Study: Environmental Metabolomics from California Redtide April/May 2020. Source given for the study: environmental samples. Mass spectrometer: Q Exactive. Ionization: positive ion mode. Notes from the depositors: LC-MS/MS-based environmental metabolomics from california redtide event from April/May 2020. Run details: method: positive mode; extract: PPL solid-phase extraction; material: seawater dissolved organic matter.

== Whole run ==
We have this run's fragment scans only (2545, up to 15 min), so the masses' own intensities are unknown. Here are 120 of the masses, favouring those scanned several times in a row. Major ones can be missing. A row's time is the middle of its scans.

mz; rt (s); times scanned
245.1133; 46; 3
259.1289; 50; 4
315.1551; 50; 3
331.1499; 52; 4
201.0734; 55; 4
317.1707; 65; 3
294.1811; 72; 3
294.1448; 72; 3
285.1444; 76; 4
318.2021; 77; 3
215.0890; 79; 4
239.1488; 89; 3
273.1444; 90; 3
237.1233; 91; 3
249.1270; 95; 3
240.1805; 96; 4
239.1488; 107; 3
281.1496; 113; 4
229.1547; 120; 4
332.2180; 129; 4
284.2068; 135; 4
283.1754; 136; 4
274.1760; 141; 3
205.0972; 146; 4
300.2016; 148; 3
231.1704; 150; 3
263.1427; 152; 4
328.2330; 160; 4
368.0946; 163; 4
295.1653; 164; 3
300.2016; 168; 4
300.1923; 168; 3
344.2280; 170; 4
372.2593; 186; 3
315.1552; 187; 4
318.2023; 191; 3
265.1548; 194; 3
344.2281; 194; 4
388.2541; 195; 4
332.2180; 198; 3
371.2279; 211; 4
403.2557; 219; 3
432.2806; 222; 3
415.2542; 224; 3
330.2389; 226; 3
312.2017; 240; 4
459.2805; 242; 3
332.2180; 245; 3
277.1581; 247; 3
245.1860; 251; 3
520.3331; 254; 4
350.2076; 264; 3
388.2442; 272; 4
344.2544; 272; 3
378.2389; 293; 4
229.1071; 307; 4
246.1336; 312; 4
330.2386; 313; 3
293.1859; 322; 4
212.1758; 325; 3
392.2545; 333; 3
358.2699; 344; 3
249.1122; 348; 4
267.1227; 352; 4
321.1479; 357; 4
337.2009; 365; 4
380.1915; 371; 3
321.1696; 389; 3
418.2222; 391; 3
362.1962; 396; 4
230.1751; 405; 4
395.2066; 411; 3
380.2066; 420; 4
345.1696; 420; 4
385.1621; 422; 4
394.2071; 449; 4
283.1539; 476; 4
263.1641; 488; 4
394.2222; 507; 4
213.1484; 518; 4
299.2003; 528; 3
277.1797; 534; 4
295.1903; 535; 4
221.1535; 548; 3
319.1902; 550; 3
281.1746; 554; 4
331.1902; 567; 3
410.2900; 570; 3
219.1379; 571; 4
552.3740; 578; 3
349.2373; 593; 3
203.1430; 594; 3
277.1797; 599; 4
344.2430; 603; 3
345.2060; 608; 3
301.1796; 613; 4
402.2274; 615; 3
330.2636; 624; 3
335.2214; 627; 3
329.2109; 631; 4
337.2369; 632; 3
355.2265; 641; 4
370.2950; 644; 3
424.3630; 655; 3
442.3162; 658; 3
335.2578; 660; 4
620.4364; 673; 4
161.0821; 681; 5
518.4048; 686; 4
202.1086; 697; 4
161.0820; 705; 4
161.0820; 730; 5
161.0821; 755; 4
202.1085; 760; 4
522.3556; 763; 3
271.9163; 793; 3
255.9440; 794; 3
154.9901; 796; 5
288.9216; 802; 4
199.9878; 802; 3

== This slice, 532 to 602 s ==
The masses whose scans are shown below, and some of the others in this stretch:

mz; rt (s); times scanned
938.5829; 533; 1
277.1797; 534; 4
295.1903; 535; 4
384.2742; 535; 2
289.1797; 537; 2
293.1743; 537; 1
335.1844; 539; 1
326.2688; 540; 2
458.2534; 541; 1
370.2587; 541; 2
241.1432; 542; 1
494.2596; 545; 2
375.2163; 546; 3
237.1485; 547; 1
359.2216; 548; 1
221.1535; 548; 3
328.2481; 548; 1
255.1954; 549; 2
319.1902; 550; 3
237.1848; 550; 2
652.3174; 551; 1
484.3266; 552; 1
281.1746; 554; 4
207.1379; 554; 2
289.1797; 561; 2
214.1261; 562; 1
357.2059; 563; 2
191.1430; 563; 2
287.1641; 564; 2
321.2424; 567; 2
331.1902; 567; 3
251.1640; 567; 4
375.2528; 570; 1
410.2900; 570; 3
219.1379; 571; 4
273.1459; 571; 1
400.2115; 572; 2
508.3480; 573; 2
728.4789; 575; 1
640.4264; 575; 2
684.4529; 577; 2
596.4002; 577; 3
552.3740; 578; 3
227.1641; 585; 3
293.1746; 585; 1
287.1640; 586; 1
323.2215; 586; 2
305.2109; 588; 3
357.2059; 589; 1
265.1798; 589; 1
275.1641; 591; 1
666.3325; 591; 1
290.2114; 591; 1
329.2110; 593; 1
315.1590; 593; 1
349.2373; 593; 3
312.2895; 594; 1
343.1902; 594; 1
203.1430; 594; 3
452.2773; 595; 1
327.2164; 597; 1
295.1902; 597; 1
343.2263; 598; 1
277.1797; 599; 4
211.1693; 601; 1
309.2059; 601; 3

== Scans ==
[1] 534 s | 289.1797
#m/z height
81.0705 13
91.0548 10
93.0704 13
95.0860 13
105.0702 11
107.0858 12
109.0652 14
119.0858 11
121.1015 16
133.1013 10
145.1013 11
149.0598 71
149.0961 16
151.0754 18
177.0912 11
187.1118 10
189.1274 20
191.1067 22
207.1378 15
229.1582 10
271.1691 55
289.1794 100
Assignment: Likely formula C18H24O3 ([M+H]+, ion C18H25O3+). Confidence 0.86.
Assigned peaks:
- 81.0705 = C6H9+
- 91.0548 = C7H7+
- 93.0704 = C7H9+
- 95.0860 = C7H11+
- 105.0702 = C8H9+
- 107.0858 = C8H11+
- 109.0652 = C7H9O+
- 119.0858 = C9H11+
- 149.0598 = C9H9O2+
- 149.0961 = C10H13O+
- 151.0754 = C9H11O2+
- 177.0912 = C11H13O2+
- 187.1118 = C13H15O+
- 189.1274 = C13H17O+
- 191.1067 = C12H15O2+ (loss of C6H10O)
- 207.1378 = C13H19O2+ (loss of C5H6O)
- 229.1582 = C16H21O+ (loss of C2H4O2)
- 271.1691 = C18H23O2+ (loss of H2O)
- 289.1794 = C18H25O3+ (precursor)

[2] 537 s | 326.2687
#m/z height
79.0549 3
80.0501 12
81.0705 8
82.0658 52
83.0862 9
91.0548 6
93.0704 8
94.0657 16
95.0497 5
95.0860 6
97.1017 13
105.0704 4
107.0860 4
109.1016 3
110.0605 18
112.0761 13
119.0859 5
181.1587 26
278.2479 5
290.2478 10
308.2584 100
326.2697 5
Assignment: Ion formula C19H36NO3+; adduct and structure open. Confidence 0.99.
Assigned peaks:
- 80.0501 = C5H6N+
- 81.0705 = C6H9+
- 82.0658 = C5H8N+
- 83.0862 = C6H11+
- 91.0548 = C7H7+
- 93.0704 = C7H9+
- 94.0657 = C6H8N+
- 95.0497 = C6H7O+
- 95.0860 = C7H11+
- 97.1017 = C7H13+
- 107.0860 = C8H11+
- 110.0605 = C6H8NO+
- 112.0761 = C6H10NO+
- 119.0859 = C9H11+
- 181.1587 = C12H21O+
- 278.2479 = C18H32NO+ (loss of CH4O2)
- 290.2478 = C19H32NO+ (loss of 2 H2O)
- 308.2584 = C19H34NO2+ (loss of H2O)
- 326.2697 = C19H36NO3+ (precursor)

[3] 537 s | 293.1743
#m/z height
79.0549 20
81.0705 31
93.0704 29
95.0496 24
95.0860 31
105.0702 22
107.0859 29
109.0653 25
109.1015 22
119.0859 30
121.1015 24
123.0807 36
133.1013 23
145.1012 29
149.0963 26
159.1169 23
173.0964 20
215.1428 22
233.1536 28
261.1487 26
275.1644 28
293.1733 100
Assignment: Ion formula C17H25O4+; adduct and structure open. Confidence 0.99.
Assigned peaks:
- 79.0549 = C6H7+
- 81.0705 = C6H9+
- 93.0704 = C7H9+
- 95.0496 = C6H7O+
- 95.0860 = C7H11+
- 105.0702 = C8H9+
- 107.0859 = C8H11+
- 109.0653 = C7H9O+
- 109.1015 = C8H13+
- 119.0859 = C9H11+
- 149.0963 = C10H13O+
- 159.1169 = C12H15+
- 173.0964 = C12H13O+
- 215.1428 = C15H19O+ (loss of C2H6O3)
- 233.1536 = C15H21O2+ (loss of C2H4O2)
- 261.1487 = C16H21O3+ (loss of CH4O)
- 275.1644 = C17H23O3+ (loss of H2O)
- 293.1733 = C17H25O4+ (precursor)

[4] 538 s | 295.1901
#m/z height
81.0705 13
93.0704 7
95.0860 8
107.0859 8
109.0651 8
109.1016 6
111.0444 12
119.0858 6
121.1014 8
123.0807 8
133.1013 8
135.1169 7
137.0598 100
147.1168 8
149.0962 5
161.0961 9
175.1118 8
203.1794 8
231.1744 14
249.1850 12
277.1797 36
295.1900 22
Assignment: Likely formula C17H26O4 ([M+H]+, ion C17H27O4+). Confidence 0.84.
Assigned peaks:
- 81.0705 = C6H9+
- 93.0704 = C7H9+
- 95.0860 = C7H11+
- 107.0859 = C8H11+
- 109.0651 = C7H9O+
- 109.1016 = C8H13+
- 111.0444 = C6H7O2+
- 119.0858 = C9H11+
- 135.1169 = C10H15+
- 137.0598 = C8H9O2+
- 147.1168 = C11H15+
- 149.0962 = C10H13O+
- 161.0961 = C11H13O+
- 175.1118 = C12H15O+
- 203.1794 = C15H23+ (loss of C2H4O4)
- 231.1744 = C16H23O+ (loss of CH2O2 + H2O)
- 249.1850 = C16H25O2+ (loss of CH2O2)
- 277.1797 = C17H25O3+ (loss of H2O)
- 295.1900 = C17H27O4+ (precursor)

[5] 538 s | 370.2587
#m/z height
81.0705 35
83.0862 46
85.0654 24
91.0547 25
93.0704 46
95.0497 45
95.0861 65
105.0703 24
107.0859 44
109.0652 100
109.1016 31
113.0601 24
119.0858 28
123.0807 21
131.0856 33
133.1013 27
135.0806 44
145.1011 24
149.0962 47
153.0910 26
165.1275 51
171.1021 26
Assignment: Likely formula C20H32O5 ([M+NH4]+, ion C20H36NO5+). Confidence 0.94.
Assigned peaks:
- 81.0705 = C6H9+
- 83.0862 = C6H11+
- 85.0654 = C5H9O+
- 91.0547 = C7H7+
- 93.0704 = C7H9+
- 95.0497 = C6H7O+
- 95.0861 = C7H11+
- 105.0703 = C8H9+
- 107.0859 = C8H11+
- 109.0652 = C7H9O+
- 109.1016 = C8H13+
- 113.0601 = C6H9O2+
- 119.0858 = C9H11+
- 149.0962 = C10H13O+
- 153.0910 = C9H13O2+
- 165.1275 = C11H17O+
- 171.1021 = C9H15O3+

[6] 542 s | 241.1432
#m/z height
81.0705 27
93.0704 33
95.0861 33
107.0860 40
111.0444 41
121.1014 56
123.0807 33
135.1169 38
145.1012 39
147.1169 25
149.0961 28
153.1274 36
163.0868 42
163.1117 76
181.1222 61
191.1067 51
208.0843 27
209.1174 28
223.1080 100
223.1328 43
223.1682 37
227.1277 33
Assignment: Ion formula C13H21O4+; adduct and structure open. Confidence 0.99.
Assigned peaks:
- 81.0705 = C6H9+
- 93.0704 = C7H9+
- 95.0861 = C7H11+
- 107.0860 = C8H11+
- 111.0444 = C6H7O2+
- 135.1169 = C10H15+
- 147.1169 = C11H15+ (loss of C2H6O4)
- 149.0961 = C10H13O+ (loss of C3H8O3)
- 153.1274 = C10H17O+ (loss of C3H4O3)
- 163.1117 = C11H15O+ (loss of C2H6O3)
- 181.1222 = C11H17O2+ (loss of C2H4O2)
- 191.1067 = C12H15O2+
- 209.1174 = C12H17O3+ (loss of CH4O)
- 223.1328 = C13H19O3+ (loss of H2O)
- 227.1277 = C12H19O4+ (loss of CH2)

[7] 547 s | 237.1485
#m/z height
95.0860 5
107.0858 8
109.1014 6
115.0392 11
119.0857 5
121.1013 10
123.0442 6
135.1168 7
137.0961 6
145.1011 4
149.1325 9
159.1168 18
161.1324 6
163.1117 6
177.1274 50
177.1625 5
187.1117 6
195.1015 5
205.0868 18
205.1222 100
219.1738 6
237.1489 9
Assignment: Likely formula C14H20O3 ([M+H]+, ion C14H21O3+). Confidence 0.89.
Assigned peaks:
- 95.0860 = C7H11+
- 107.0858 = C8H11+
- 109.1014 = C8H13+
- 115.0392 = C5H7O3+
- 119.0857 = C9H11+
- 123.0442 = C7H7O2+
- 135.1168 = C10H15+
- 137.0961 = C9H13O+
- 149.1325 = C11H17+ (loss of C3H4O3)
- 159.1168 = C12H15+ (loss of C2H6O3)
- 161.1324 = C12H17+ (loss of C2H4O3)
- 163.1117 = C11H15O+ (loss of C3H6O2)
- 177.1274 = C12H17O+ (loss of C2H4O2)
- 187.1117 = C13H15O+
- 195.1015 = C11H15O3+ (loss of C3H6)
- 205.1222 = C13H17O2+ (loss of CH4O)
- 237.1489 = C14H21O3+ (precursor)

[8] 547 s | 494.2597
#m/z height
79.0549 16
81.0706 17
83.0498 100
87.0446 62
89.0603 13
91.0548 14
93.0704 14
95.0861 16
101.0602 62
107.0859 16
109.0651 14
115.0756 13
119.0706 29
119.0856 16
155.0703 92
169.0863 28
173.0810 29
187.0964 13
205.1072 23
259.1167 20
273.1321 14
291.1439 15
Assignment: Likely formula C22H36O11 ([M+NH4]+, ion C22H40NO11+). Confidence 0.96.
Assigned peaks:
- 79.0549 = C6H7+
- 81.0706 = C6H9+
- 83.0498 = C5H7O+
- 87.0446 = C4H7O2+
- 89.0603 = C4H9O2+
- 91.0548 = C7H7+
- 93.0704 = C7H9+
- 95.0861 = C7H11+
- 101.0602 = C5H9O2+
- 107.0859 = C8H11+
- 109.0651 = C7H9O+
- 115.0756 = C6H11O2+
- 119.0706 = C5H11O3+
- 119.0856 = C9H11+
- 155.0703 = C8H11O3+
- 169.0863 = C9H13O3+
- 173.0810 = C8H13O4+
- 187.0964 = C9H15O4+
- 205.1072 = C9H17O5+
- 291.1439 = C13H23O7+

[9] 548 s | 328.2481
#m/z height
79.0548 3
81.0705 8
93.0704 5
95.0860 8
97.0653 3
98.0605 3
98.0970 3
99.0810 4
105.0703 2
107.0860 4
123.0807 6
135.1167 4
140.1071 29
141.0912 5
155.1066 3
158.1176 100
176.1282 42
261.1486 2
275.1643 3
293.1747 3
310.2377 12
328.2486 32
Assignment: C18H33NO4, [M+H]+: CC(C)CC1NC(=O)CCCCCCCC(C)OC(=O)CC1O or an isomer (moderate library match).
Assigned peaks:
- 107.0860 = C8H11+
- 135.1167 = C10H15+
- 140.1071 = C8H14NO+
- 158.1176 = C8H16NO2+
- 176.1282 = C8H18NO3+
- 310.2377 = C18H32NO3+ (loss of H2O)
- 328.2486 = C18H34NO4+ (precursor)

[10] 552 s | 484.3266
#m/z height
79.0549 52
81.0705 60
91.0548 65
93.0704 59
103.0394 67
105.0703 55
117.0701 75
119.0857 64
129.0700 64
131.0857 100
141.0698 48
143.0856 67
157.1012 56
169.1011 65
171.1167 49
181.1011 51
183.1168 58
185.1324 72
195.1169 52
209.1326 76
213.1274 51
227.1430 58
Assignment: Likely formula C26H42O7 ([M+NH4]+, ion C26H46NO7+). Confidence 0.77.
Assigned peaks:
- 79.0549 = C6H7+
- 81.0705 = C6H9+
- 91.0548 = C7H7+
- 93.0704 = C7H9+
- 103.0394 = C4H7O3+
- 105.0703 = C8H9+
- 117.0701 = C9H9+
- 119.0857 = C9H11+
- 129.0700 = C10H9+
- 141.0698 = C11H9+
- 143.0856 = C11H11+
- 157.1012 = C12H13+
- 169.1011 = C13H13+
- 171.1167 = C13H15+
- 181.1011 = C14H13+
- 183.1168 = C14H15+
- 185.1324 = C14H17+
- 195.1169 = C15H15+
- 209.1326 = C16H17+
- 213.1274 = C15H17O+
- 227.1430 = C16H19O+

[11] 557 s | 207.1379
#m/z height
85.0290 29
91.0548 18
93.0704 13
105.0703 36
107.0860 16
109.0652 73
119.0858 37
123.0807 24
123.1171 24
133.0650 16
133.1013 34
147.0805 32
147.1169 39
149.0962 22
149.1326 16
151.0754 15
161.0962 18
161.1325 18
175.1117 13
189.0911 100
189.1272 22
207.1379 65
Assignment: Ion formula C13H19O2+; adduct and structure open. Confidence 0.99.
Assigned peaks:
- 85.0290 = C4H5O2+
- 91.0548 = C7H7+
- 93.0704 = C7H9+
- 105.0703 = C8H9+
- 107.0860 = C8H11+
- 109.0652 = C7H9O+ (loss of C6H10O)
- 119.0858 = C9H11+ (loss of C4H8O2)
- 123.1171 = C9H15+ (loss of C4H4O2)
- 133.0650 = C9H9O+ (loss of C4H10O)
- 147.0805 = C10H11O+ (loss of C3H8O)
- 147.1169 = C11H15+ (loss of C2H4O2)
- 149.0962 = C10H13O+ (loss of C3H6O)
- 149.1326 = C11H17+ (loss of C2H2O2)
- 151.0754 = C9H11O2+ (loss of C4H8)
- 161.0962 = C11H13O+ (loss of C2H6O)
- 161.1325 = C12H17+ (loss of CH2O2)
- 175.1117 = C12H15O+ (loss of CH4O)
- 189.1272 = C13H17O+ (loss of H2O)
- 207.1379 = C13H19O2+ (precursor)

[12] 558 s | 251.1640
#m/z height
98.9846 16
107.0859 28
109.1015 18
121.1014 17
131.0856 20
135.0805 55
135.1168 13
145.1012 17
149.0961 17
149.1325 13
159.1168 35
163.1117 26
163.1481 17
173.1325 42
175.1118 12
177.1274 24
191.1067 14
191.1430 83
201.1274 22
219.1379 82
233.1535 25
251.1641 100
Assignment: Likely formula C15H22O3 ([M+H]+, ion C15H23O3+). Confidence 0.97.
Assigned peaks:
- 107.0859 = C8H11+
- 109.1015 = C8H13+
- 135.1168 = C10H15+
- 149.0961 = C10H13O+
- 149.1325 = C11H17+
- 159.1168 = C12H15+ (loss of C3H8O3)
- 163.1117 = C11H15O+ (loss of C4H8O2)
- 163.1481 = C12H19+ (loss of C3H4O3)
- 173.1325 = C13H17+ (loss of C2H6O3)
- 175.1118 = C12H15O+ (loss of C3H8O2)
- 177.1274 = C12H17O+ (loss of C3H6O2)
- 191.1067 = C12H15O2+ (loss of C3H8O)
- 191.1430 = C13H19O+ (loss of C2H4O2)
- 201.1274 = C14H17O+
- 219.1379 = C14H19O2+ (loss of CH4O)
- 233.1535 = C15H21O2+ (loss of H2O)
- 251.1641 = C15H23O3+ (precursor)

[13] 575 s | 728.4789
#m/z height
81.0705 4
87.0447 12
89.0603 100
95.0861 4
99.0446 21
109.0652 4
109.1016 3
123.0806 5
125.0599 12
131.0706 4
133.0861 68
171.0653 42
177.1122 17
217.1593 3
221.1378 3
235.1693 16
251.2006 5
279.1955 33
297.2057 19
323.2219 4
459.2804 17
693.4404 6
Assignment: Ion formula probably C35H70NO14+. Confidence 0.65.
Assigned peaks:
- 87.0447 = C4H7O2+
- 89.0603 = C4H9O2+
- 95.0861 = C7H11+
- 99.0446 = C5H7O2+
- 125.0599 = C7H9O2+
- 131.0706 = C6H11O3+
- 171.0653 = C8H11O4+
- 177.1122 = C8H17O4+
- 235.1693 = C15H23O2+
- 251.2006 = C16H27O2+
- 279.1955 = C17H27O3+
- 297.2057 = C17H29O4+
- 323.2219 = C19H31O4+
- 459.2804 = C20H43O11+
- 693.4404 = C35H65O13+ (loss of H2O + NH3)

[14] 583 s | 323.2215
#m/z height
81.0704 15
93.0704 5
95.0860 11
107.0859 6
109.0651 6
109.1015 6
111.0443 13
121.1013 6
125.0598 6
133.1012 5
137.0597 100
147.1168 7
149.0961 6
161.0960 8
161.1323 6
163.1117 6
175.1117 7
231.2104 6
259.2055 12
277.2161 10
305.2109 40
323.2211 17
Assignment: Likely formula C19H30O4 ([M+H]+, ion C19H31O4+). Confidence 0.76.
Assigned peaks:
- 81.0704 = C6H9+
- 93.0704 = C7H9+
- 95.0860 = C7H11+
- 107.0859 = C8H11+
- 109.0651 = C7H9O+
- 109.1015 = C8H13+
- 111.0443 = C6H7O2+
- 125.0598 = C7H9O2+
- 137.0597 = C8H9O2+
- 147.1168 = C11H15+
- 149.0961 = C10H13O+
- 161.0960 = C11H13O+
- 161.1323 = C12H17+
- 163.1117 = C11H15O+
- 175.1117 = C12H15O+
- 231.2104 = C17H27+ (loss of C2H4O4)
- 259.2055 = C18H27O+ (loss of CH2O2 + H2O)
- 277.2161 = C18H29O2+ (loss of CH2O2)
- 305.2109 = C19H29O3+ (loss of H2O)
- 323.2211 = C19H31O4+ (precursor)

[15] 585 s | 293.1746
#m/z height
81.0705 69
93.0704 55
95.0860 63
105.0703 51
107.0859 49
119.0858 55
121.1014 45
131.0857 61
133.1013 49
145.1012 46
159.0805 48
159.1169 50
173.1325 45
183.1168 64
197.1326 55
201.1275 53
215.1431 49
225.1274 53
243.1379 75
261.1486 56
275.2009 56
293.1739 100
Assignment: Ion formula C17H25O4+; adduct and structure open. Confidence 1.00.
Assigned peaks:
- 81.0705 = C6H9+
- 93.0704 = C7H9+
- 95.0860 = C7H11+
- 105.0703 = C8H9+
- 107.0859 = C8H11+
- 119.0858 = C9H11+
- 159.0805 = C11H11O+
- 159.1169 = C12H15+
- 173.1325 = C13H17+
- 183.1168 = C14H15+
- 197.1326 = C15H17+
- 201.1275 = C14H17O+ (loss of C3H8O3)
- 215.1431 = C15H19O+ (loss of C2H6O3)
- 225.1274 = C16H17O+
- 243.1379 = C16H19O2+
- 261.1486 = C16H21O3+ (loss of CH4O)
- 293.1739 = C17H25O4+ (precursor)

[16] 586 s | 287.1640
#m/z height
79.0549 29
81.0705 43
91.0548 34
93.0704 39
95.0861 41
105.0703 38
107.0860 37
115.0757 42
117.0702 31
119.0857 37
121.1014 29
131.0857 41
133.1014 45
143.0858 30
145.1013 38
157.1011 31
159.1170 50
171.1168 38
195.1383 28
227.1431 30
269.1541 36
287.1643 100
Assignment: Ion formula C18H23O3+; adduct and structure open. Confidence 1.00.
Assigned peaks:
- 79.0549 = C6H7+
- 81.0705 = C6H9+
- 91.0548 = C7H7+
- 93.0704 = C7H9+
- 95.0861 = C7H11+
- 105.0703 = C8H9+
- 107.0860 = C8H11+
- 115.0757 = C6H11O2+
- 117.0702 = C9H9+
- 119.0857 = C9H11+
- 143.0858 = C11H11+
- 157.1011 = C12H13+
- 159.1170 = C12H15+
- 171.1168 = C13H15+
- 195.1383 = C12H19O2+ (loss of C6H4O)
- 227.1431 = C16H19O+ (loss of C2H4O2)
- 269.1541 = C18H21O2+ (loss of H2O)
- 287.1643 = C18H23O3+ (precursor)

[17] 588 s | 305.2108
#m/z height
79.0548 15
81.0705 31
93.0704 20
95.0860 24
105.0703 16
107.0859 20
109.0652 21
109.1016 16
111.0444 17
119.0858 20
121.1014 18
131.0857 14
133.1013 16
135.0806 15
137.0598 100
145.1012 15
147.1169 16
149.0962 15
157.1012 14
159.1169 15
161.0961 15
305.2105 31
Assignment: Comes out with scan 14, and the two masses fit one molecule, C19H30O4, as [M+H]+ there and [M+H-H2O]+ here. The ion is then C19H29O3+.
Assigned peaks:
- 79.0548 = C6H7+
- 81.0705 = C6H9+
- 93.0704 = C7H9+
- 95.0860 = C7H11+
- 105.0703 = C8H9+
- 107.0859 = C8H11+
- 109.0652 = C7H9O+
- 109.1016 = C8H13+
- 111.0444 = C6H7O2+
- 119.0858 = C9H11+
- 137.0598 = C8H9O2+
- 147.1169 = C11H15+
- 149.0962 = C10H13O+
- 157.1012 = C12H13+
- 159.1169 = C12H15+
- 161.0961 = C11H13O+
- 305.2105 = C19H29O3+ (precursor)

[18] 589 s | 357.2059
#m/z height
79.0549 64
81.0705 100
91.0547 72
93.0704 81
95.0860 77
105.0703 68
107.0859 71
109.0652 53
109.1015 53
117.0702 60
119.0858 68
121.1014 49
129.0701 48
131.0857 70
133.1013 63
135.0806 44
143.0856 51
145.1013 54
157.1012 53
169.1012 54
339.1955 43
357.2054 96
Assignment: Ion formula C22H29O4+; adduct and structure open. Confidence 1.00.
Assigned peaks:
- 79.0549 = C6H7+
- 81.0705 = C6H9+
- 91.0547 = C7H7+
- 93.0704 = C7H9+
- 95.0860 = C7H11+
- 105.0703 = C8H9+
- 107.0859 = C8H11+
- 109.0652 = C7H9O+
- 109.1015 = C8H13+
- 117.0702 = C9H9+
- 119.0858 = C9H11+
- 129.0701 = C10H9+
- 143.0856 = C11H11+
- 157.1012 = C12H13+
- 169.1012 = C13H13+
- 339.1955 = C22H27O3+ (loss of H2O)
- 357.2054 = C22H29O4+ (precursor)

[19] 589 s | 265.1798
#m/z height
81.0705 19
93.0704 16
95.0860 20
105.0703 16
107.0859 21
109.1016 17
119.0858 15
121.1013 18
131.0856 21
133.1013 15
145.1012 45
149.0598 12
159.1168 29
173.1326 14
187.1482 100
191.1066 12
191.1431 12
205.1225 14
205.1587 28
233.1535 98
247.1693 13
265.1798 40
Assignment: Likely formula C16H24O3 ([M+H]+, ion C16H25O3+). Confidence 0.87.
Assigned peaks:
- 81.0705 = C6H9+
- 93.0704 = C7H9+
- 95.0860 = C7H11+
- 105.0703 = C8H9+
- 107.0859 = C8H11+
- 109.1016 = C8H13+
- 119.0858 = C9H11+
- 149.0598 = C9H9O2+
- 159.1168 = C12H15+
- 173.1326 = C13H17+ (loss of C3H8O3)
- 187.1482 = C14H19+ (loss of C2H6O3)
- 191.1066 = C12H15O2+ (loss of C4H10O)
- 191.1431 = C13H19O+ (loss of C3H6O2)
- 205.1225 = C13H17O2+ (loss of C3H8O)
- 205.1587 = C14H21O+ (loss of C2H4O2)
- 233.1535 = C15H21O2+ (loss of CH4O)
- 247.1693 = C16H23O2+ (loss of H2O)
- 265.1798 = C16H25O3+ (precursor)

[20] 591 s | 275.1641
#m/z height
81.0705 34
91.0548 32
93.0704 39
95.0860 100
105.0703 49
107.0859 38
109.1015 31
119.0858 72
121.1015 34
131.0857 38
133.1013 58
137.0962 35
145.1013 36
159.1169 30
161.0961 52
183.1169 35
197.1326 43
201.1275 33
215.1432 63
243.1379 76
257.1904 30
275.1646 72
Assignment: Ion formula C17H23O3+; adduct and structure open. Confidence 0.99.
Assigned peaks:
- 81.0705 = C6H9+
- 91.0548 = C7H7+
- 93.0704 = C7H9+
- 95.0860 = C7H11+
- 105.0703 = C8H9+
- 107.0859 = C8H11+
- 109.1015 = C8H13+
- 119.0858 = C9H11+
- 137.0962 = C9H13O+
- 159.1169 = C12H15+
- 161.0961 = C11H13O+
- 183.1169 = C14H15+ (loss of C3H8O3)
- 197.1326 = C15H17+ (loss of C2H6O3)
- 201.1275 = C14H17O+ (loss of C3H6O2)
- 215.1432 = C15H19O+ (loss of C2H4O2)
- 243.1379 = C16H19O2+ (loss of CH4O)
- 275.1646 = C17H23O3+ (precursor)

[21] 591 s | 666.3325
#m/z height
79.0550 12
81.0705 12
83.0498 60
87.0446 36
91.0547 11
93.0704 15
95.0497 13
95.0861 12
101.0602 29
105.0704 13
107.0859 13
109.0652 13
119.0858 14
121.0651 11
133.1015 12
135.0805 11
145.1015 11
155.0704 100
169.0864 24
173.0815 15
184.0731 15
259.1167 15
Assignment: Likely formula C30H48O15 ([M+NH4]+, ion C30H52NO15+). A better scan would help confirm this. Confidence 0.87.
Assigned peaks:
- 79.0550 = C6H7+
- 81.0705 = C6H9+
- 83.0498 = C5H7O+
- 87.0446 = C4H7O2+
- 91.0547 = C7H7+
- 93.0704 = C7H9+
- 95.0497 = C6H7O+
- 95.0861 = C7H11+
- 101.0602 = C5H9O2+
- 105.0704 = C8H9+
- 107.0859 = C8H11+
- 109.0652 = C7H9O+
- 119.0858 = C9H11+
- 121.0651 = C8H9O+
- 155.0704 = C8H11O3+
- 169.0864 = C9H13O3+
- 173.0815 = C8H13O4+

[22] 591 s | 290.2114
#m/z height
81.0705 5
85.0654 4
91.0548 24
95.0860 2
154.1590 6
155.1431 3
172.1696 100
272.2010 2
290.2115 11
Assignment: Likely formula C18H27NO2 ([M+H]+, ion C18H28NO2+). Confidence 0.97. Likely class: Benzene and substituted derivatives.
Assigned peaks:
- 81.0705 = C6H9+
- 91.0548 = C7H7+
- 154.1590 = C10H20N+
- 172.1696 = C10H22NO+
- 290.2115 = C18H28NO2+ (precursor)

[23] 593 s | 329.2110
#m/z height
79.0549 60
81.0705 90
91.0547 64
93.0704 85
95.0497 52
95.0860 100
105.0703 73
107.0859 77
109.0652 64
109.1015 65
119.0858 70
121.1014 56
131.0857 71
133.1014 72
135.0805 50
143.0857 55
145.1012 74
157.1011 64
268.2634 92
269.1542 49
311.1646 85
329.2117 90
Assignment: Ion formula C21H29O3+; adduct and structure open. Confidence 1.00.
Assigned peaks:
- 79.0549 = C6H7+
- 81.0705 = C6H9+
- 91.0547 = C7H7+
- 93.0704 = C7H9+
- 95.0497 = C6H7O+
- 95.0860 = C7H11+
- 105.0703 = C8H9+
- 107.0859 = C8H11+
- 109.0652 = C7H9O+
- 109.1015 = C8H13+
- 119.0858 = C9H11+
- 143.0857 = C11H11+
- 157.1011 = C12H13+
- 269.1542 = C18H21O2+ (loss of C3H8O)
- 329.2117 = C21H29O3+ (precursor)

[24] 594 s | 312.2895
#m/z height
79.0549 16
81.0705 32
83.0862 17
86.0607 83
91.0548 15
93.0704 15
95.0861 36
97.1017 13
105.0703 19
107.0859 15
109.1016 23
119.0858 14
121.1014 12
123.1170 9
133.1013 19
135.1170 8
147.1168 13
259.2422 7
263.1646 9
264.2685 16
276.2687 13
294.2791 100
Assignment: Tentatively the lipid SPB 19:2;O2 (C19H37NO2, [M+H]+). Confidence 0.85.
Assigned peaks:
- 79.0549 = C6H7+
- 81.0705 = C6H9+
- 83.0862 = C6H11+
- 86.0607 = C4H8NO+
- 91.0548 = C7H7+
- 93.0704 = C7H9+
- 95.0861 = C7H11+
- 97.1017 = C7H13+
- 105.0703 = C8H9+
- 107.0859 = C8H11+
- 109.1016 = C8H13+
- 119.0858 = C9H11+
- 123.1170 = C9H15+
- 135.1170 = C10H15+
- 147.1168 = C11H15+
- 259.2422 = C19H31+ (loss of 2 H2O + NH3)
- 264.2685 = C18H34N+ (loss of CH4O2)
- 276.2687 = C19H34N+ (loss of 2 H2O)
- 294.2791 = C19H36NO+ (loss of H2O)

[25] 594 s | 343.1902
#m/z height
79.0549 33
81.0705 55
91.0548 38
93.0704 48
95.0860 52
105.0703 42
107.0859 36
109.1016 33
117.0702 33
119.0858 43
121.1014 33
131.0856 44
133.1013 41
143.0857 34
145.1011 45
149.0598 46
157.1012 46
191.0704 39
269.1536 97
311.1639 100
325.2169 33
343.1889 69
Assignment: Ion formula C21H27O4+; adduct and structure open. Confidence 1.00.
Assigned peaks:
- 79.0549 = C6H7+
- 81.0705 = C6H9+
- 91.0548 = C7H7+
- 93.0704 = C7H9+
- 95.0860 = C7H11+
- 105.0703 = C8H9+
- 107.0859 = C8H11+
- 109.1016 = C8H13+
- 117.0702 = C9H9+
- 119.0858 = C9H11+
- 143.0857 = C11H11+
- 149.0598 = C9H9O2+
- 157.1012 = C12H13+
- 191.0704 = C11H11O3+
- 269.1536 = C18H21O2+ (loss of C3H6O2)
- 311.1639 = C20H23O3+ (loss of CH4O)
- 343.1889 = C21H27O4+ (precursor)

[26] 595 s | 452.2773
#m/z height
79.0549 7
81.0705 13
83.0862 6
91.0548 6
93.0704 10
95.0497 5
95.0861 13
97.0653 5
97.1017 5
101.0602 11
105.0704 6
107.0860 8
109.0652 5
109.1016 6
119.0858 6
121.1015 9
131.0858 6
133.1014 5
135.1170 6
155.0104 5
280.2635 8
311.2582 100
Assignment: lysophosphatidylethanolamine; LPE 16:1; C21H42NO7P; [M+H]+.
Assigned peaks:
- 79.0549 = C6H7+
- 81.0705 = C6H9+
- 83.0862 = C6H11+
- 91.0548 = C7H7+
- 93.0704 = C7H9+
- 95.0497 = C6H7O+
- 95.0861 = C7H11+
- 97.0653 = C6H9O+
- 97.1017 = C7H13+
- 101.0602 = C5H9O2+
- 105.0704 = C8H9+
- 107.0860 = C8H11+
- 109.0652 = C7H9O+
- 109.1016 = C8H13+
- 119.0858 = C9H11+
- 135.1170 = C10H15+
- 155.0104 = C3H8O5P+
- 280.2635 = C18H34NO+
- 311.2582 = C19H35O3+

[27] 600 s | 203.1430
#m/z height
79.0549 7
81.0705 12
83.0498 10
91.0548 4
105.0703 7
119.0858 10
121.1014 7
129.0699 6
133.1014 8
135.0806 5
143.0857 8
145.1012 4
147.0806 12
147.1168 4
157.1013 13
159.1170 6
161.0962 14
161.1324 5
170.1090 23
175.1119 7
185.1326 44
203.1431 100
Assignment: Ion formula C14H19O+; adduct and structure open. Confidence 1.00.
Assigned peaks:
- 79.0549 = C6H7+
- 81.0705 = C6H9+
- 83.0498 = C5H7O+
- 91.0548 = C7H7+
- 105.0703 = C8H9+ (loss of C6H10O)
- 119.0858 = C9H11+ (loss of C5H8O)
- 129.0699 = C10H9+ (loss of C4H10O)
- 143.0857 = C11H11+ (loss of C3H8O)
- 147.0806 = C10H11O+ (loss of C4H8)
- 147.1168 = C11H15+ (loss of C3H4O)
- 157.1013 = C12H13+ (loss of C2H6O)
- 159.1170 = C12H15+ (loss of C2H4O)
- 161.0962 = C11H13O+ (loss of C3H6)
- 161.1324 = C12H17+ (loss of C2H2O)
- 170.1090 = C13H14+•
- 175.1119 = C12H15O+ (loss of C2H4)
- 185.1326 = C14H17+ (loss of H2O)
- 203.1431 = C14H19O+ (precursor)

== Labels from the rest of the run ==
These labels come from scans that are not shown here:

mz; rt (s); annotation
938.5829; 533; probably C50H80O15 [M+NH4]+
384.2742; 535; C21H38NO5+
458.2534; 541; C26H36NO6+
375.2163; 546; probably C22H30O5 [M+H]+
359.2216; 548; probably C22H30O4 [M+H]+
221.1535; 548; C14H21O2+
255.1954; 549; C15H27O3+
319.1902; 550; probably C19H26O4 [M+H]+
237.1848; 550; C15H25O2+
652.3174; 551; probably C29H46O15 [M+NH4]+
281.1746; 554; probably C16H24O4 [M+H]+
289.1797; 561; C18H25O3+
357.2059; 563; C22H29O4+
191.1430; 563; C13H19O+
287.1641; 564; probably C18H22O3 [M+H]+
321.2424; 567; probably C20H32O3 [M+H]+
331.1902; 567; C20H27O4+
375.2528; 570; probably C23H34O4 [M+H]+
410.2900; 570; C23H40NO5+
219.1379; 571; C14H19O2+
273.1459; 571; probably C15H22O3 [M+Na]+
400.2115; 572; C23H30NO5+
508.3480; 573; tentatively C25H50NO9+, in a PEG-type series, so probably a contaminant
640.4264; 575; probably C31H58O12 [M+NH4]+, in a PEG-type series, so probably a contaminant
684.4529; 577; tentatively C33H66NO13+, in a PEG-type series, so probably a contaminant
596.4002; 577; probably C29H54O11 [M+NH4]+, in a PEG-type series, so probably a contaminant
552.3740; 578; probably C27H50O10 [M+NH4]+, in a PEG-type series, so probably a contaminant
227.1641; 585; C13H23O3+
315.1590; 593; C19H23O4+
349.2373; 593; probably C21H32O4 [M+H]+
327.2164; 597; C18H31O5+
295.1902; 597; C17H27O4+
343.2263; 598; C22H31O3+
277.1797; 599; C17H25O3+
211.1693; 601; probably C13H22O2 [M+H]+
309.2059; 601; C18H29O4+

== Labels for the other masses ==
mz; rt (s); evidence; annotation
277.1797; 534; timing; probably [M+H-H2O]+ of the molecule that gives 295.1903 (C17H26O4)
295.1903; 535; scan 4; probably C17H26O4 [M+H]+
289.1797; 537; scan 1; probably C18H24O3 [M+H]+
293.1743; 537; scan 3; C17H25O4+
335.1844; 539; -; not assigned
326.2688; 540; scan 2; C19H36NO3+
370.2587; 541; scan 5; probably C20H32O5 [M+NH4]+
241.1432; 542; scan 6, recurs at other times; C13H21O4+ (perhaps background, or a peak's tail)
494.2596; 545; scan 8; probably C22H36O11 [M+NH4]+
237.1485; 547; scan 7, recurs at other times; probably C14H20O3 [M+H]+ (perhaps background, or a peak's tail)
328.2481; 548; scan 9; tentatively CC(C)CC1NC(=O)CCCCCCCC(C)OC(=O)CC1O or an isomer, C18H33NO4 [M+H]+
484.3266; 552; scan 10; probably C26H42O7 [M+NH4]+
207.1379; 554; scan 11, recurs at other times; C13H19O2+ (perhaps background, or a peak's tail)
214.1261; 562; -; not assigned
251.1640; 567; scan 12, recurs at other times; probably C15H22O3 [M+H]+ (perhaps background, or a peak's tail)
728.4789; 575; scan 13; tentatively C35H70NO14+, in a PEG-type series, so probably a contaminant
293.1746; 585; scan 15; C17H25O4+
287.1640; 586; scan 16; C18H23O3+
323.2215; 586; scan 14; probably C19H30O4 [M+H]+
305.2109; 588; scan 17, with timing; probably [M+H-H2O]+ of the molecule that gives 323.2215 (C19H30O4)
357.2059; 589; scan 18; C22H29O4+
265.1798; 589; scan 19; probably C16H24O3 [M+H]+
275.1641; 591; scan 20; C17H23O3+
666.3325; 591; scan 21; probably C30H48O15 [M+NH4]+
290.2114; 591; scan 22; probably C18H27NO2 [M+H]+
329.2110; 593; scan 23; C21H29O3+
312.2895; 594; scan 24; tentatively SPB 19:2;O2, C19H37NO2 [M+H]+
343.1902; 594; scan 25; C21H27O4+
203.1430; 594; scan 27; C14H19O+
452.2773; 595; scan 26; LPE 16:1, C21H42NO7P [M+H]+

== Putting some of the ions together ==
- At 535 s, 2 masses probably come from one molecule, C17H26O4: 295.1903 [M+H]+ and 277.1797 [M+H-H2O]+.
- At 586 s, 2 masses probably come from one molecule, C19H30O4: 323.2215 [M+H]+ and 305.2109 [M+H-H2O]+.